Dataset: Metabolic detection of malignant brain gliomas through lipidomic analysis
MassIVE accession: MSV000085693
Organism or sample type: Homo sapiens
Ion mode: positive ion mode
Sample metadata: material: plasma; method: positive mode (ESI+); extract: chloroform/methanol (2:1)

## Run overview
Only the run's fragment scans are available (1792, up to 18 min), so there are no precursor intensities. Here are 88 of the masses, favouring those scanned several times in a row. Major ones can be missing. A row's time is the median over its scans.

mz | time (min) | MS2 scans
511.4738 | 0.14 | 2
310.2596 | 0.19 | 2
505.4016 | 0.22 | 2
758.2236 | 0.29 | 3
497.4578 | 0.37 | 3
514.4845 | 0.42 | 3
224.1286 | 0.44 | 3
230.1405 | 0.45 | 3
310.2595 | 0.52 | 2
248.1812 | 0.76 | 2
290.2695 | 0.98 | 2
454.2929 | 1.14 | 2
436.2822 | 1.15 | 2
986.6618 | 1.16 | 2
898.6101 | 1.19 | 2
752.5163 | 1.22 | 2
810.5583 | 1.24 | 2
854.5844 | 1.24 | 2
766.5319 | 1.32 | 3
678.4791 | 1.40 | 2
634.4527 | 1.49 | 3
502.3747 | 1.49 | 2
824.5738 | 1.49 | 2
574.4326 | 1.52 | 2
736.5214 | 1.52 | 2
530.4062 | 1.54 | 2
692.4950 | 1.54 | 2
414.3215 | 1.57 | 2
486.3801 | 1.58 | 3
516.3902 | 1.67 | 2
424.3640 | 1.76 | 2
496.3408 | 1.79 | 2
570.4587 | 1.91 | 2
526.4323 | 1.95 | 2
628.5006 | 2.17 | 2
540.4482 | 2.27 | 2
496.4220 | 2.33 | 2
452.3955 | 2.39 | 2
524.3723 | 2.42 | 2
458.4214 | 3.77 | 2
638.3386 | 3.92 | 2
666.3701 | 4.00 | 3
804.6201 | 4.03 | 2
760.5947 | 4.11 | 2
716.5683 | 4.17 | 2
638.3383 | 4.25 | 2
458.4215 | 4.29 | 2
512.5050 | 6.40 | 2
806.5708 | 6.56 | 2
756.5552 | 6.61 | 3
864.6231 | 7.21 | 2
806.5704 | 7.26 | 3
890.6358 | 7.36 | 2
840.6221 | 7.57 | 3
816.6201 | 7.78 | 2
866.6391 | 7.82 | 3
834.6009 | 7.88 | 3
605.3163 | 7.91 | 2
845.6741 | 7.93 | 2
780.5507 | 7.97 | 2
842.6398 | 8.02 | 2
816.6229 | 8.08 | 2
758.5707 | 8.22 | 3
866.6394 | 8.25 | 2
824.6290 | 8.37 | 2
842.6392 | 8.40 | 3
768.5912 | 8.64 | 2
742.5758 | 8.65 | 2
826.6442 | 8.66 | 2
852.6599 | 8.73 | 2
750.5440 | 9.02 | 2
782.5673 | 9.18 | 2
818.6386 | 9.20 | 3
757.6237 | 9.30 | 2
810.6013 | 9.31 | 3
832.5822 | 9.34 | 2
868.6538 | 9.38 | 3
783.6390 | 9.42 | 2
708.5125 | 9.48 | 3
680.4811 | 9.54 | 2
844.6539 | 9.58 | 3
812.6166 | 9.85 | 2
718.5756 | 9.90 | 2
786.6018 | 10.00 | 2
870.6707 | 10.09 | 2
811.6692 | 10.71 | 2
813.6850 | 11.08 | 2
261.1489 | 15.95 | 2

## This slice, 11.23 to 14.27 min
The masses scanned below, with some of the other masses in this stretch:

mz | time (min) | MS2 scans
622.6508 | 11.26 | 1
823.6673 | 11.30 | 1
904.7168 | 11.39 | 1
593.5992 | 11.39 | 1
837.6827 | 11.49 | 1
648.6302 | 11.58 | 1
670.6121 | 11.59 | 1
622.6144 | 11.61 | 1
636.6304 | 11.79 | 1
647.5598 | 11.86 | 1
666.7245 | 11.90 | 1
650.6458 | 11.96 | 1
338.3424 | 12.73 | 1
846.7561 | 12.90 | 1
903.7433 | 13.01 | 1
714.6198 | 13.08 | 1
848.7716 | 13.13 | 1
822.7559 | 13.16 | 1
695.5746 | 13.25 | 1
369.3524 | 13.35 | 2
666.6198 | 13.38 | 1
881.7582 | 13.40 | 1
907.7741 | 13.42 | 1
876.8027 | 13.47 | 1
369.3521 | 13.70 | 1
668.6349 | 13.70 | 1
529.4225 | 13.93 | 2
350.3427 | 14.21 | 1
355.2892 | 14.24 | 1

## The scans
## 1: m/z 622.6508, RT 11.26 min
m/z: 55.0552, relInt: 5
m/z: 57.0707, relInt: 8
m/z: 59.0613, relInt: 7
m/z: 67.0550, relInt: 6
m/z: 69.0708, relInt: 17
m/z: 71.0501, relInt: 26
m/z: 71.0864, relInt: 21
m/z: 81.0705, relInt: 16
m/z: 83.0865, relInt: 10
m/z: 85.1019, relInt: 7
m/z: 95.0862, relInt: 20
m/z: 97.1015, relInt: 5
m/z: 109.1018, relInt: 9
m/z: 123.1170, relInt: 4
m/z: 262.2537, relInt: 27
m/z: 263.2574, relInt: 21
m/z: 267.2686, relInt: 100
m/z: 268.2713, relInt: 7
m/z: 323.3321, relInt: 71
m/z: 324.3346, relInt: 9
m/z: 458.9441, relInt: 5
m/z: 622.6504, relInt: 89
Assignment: Fragments with one fitting formula: 109.1018 C8H13+, 95.0862 C7H11+, 85.1019 C6H13+, 83.0865 C6H11+, 81.0705 C6H9+, 71.0864 C5H11+, 67.0550 C5H7+.

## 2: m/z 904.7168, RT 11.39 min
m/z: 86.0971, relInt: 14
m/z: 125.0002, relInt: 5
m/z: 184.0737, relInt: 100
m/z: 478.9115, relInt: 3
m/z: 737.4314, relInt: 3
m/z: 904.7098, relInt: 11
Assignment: Ion C54H99NO7P+, likely [M+H]+ of C54H98NO7P; structure open.
Peak formulas, by exact mass:
  m/z 86.0971 C5H12N+
  m/z 125.0002 C2H6O4P+
  m/z 184.0737 C5H15NO4P+
  m/z 904.7098 C54H99NO7P+ precursor

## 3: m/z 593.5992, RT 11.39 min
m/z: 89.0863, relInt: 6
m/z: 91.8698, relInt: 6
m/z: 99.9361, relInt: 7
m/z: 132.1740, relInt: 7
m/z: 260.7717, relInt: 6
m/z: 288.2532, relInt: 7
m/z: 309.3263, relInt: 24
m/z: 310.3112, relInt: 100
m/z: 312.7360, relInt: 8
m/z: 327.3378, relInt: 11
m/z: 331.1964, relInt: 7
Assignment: Ion formula probably C38H77N2O2+. This spectrum alone may not be enough to confirm it.
Peak formulas, by exact mass:
  m/z 310.3112 C20H40NO+
  m/z 327.3378 C20H43N2O+
Candidates for C38H76N2O2 [M+H]+, with the chance of each:
  CCCCCCCCCCCCCCCCCC(=O)NCCNC(=O)CCCCCCCCCCCCCCCCC: 0.45
  N-(2-aminoethyl)-N-octadecanoyloctadecanamide, CCCCCCCCCCCCCCCCCC(=O)N(CCN)C(=O)CCCCCCCCCCCCCCCCC: 0.03
  other: 0.52

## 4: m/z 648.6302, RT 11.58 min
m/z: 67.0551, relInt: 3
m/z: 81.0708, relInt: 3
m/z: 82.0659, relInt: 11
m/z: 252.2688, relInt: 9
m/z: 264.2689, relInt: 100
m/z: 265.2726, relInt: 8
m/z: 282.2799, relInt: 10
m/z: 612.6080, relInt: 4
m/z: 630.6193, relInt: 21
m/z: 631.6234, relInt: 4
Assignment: [M+H]+ of Cer 18:1;O2/24:1, C42H81NO3 (rule-based lipid annotation). Double-bond positions are not determined.
Peak formulas, by exact mass:
  m/z 82.0659 C5H8N+
  m/z 282.2799 C18H36NO+

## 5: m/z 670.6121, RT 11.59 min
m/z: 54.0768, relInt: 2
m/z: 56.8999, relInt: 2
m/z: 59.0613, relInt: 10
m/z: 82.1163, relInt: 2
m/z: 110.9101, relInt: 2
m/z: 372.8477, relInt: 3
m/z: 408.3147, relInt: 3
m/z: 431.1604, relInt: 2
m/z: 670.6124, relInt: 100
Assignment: Comes out with scan 4, and together they fit one molecule, C42H81NO3, as [M+H]+ there and [M+Na]+ here. That would make the ion C42H81NNaO3+.

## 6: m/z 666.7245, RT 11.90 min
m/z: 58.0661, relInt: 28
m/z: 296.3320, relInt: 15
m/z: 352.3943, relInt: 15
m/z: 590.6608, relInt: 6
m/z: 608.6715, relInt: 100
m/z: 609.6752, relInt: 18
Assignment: Tentative formulas, best first: C43H92N3O+, score 0.12.

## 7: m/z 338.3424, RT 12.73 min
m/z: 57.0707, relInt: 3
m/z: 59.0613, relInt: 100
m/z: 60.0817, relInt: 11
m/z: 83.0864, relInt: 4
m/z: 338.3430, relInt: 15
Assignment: Ion formula probably C22H44NO+. Possibly formed in the source. Much of the strong signal is not assigned to this ion.

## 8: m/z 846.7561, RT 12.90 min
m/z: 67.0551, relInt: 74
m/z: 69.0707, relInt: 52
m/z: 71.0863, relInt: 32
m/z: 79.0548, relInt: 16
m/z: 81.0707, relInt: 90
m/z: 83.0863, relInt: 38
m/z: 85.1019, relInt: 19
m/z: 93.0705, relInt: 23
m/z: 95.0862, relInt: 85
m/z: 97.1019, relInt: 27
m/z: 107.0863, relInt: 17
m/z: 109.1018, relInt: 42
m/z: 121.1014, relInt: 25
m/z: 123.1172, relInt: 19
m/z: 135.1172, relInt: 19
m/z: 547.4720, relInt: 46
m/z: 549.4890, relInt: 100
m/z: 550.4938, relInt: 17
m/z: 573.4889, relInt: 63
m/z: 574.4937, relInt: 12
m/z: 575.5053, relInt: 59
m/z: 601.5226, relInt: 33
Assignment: triacylglycerol; TG 50:3; C53H96O6; [M+NH4]+. Sum composition; the individual chains are not resolved.
Peak formulas, by exact mass:
  m/z 67.0551 C5H7+
  m/z 69.0707 C5H9+
  m/z 71.0863 C5H11+
  m/z 79.0548 C6H7+
  m/z 81.0707 C6H9+
  m/z 83.0863 C6H11+
  m/z 85.1019 C6H13+
  m/z 93.0705 C7H9+
  m/z 95.0862 C7H11+
  m/z 97.1019 C7H13+
  m/z 107.0863 C8H11+
  m/z 109.1018 C8H13+
  m/z 121.1014 C9H13+
  m/z 123.1172 C9H15+
  m/z 135.1172 C10H15+
  m/z 549.4890 C35H65O4+
  m/z 573.4889 C37H65O4+
  m/z 575.5053 C37H67O4+
  m/z 601.5226 C39H69O4+

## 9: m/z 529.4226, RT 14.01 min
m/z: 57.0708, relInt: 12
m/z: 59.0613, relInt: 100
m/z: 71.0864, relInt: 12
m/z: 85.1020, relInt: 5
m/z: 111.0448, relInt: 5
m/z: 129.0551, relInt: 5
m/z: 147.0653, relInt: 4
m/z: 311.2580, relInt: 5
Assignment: Ion formula probably C29H57N2O6+. This ion alone may not settle the call.
Peak formulas, by exact mass:
  m/z 57.0708 C4H9+
  m/z 59.0613 C2H7N2+
  m/z 71.0864 C5H11+
  m/z 85.1020 C6H13+
  m/z 111.0448 C6H7O2+
  m/z 129.0551 C6H9O3+
  m/z 147.0653 C6H11O4+

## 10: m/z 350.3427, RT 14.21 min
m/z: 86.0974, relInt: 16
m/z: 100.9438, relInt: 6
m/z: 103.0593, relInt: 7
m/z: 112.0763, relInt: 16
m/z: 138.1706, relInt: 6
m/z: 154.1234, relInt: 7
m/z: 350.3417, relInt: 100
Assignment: Tentatively the lipid FA 18:1 amide of piperidine (C23H43NO, [M+H]+).
Peak formulas, by exact mass:
  m/z 86.0974 C5H12N+
  m/z 112.0763 C6H10NO+
  m/z 154.1234 C9H16NO+
  m/z 350.3417 C23H44NO+ precursor

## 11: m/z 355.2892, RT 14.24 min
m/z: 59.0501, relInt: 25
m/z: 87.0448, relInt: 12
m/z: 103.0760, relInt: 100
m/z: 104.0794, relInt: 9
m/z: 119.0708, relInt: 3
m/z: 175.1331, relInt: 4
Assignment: Ion C17H40NO6+, likely [M+NH4]+ of C17H36O6; structure open. What was isolated is the M+1 isotope of that ion.

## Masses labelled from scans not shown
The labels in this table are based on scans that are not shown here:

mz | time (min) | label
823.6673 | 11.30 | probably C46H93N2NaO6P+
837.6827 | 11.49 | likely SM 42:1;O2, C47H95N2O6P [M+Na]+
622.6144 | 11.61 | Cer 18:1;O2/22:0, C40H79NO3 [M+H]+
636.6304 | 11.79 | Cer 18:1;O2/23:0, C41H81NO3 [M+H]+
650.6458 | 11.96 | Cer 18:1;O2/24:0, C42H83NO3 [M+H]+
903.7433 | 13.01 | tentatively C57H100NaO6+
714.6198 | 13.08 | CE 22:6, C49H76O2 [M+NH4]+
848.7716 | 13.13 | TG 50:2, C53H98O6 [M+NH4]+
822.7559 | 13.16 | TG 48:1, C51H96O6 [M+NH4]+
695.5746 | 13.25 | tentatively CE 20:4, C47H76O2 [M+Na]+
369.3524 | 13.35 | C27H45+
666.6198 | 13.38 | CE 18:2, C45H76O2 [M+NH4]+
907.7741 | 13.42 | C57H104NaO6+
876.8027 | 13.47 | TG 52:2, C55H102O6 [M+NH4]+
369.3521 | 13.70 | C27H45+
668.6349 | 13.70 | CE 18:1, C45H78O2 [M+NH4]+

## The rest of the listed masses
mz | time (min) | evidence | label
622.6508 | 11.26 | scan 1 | no label
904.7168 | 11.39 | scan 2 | probably C54H98NO7P [M+H]+
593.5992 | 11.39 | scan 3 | tentatively C38H77N2O2+
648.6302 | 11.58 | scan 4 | Cer 18:1;O2/24:1, C42H81NO3 [M+H]+
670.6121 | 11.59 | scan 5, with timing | probably [M+Na]+ of the molecule that gives 648.6302 (Cer 18:1;O2/24:1)
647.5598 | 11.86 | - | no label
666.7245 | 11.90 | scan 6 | no label
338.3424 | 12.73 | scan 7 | tentatively C22H44NO+ (the spectrum may be mixed)
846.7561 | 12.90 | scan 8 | TG 50:3, C53H96O6 [M+NH4]+
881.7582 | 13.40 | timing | probably [M+Na]+ of the molecule that gives 876.8027 (TG 52:2)
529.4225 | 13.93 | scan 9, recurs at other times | tentatively C29H57N2O6+ (perhaps background, or a peak's tail)
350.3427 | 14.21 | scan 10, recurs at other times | tentatively FA 18:1 amide of piperidine, C23H43NO [M+H]+ (perhaps background, or a peak's tail)
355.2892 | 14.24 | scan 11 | perhaps an isotope peak of C17H40NO6+

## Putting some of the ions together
- At 11.58 min, 2 masses probably come from one molecule, Cer 18:1;O2/24:1 (C42H81NO3): 648.6302 [M+H]+ and 670.6121 [M+Na]+.
- At 13.47 min, 2 masses probably come from one molecule, TG 52:2 (C55H102O6): 876.8027 [M+NH4]+ and 881.7582 [M+Na]+.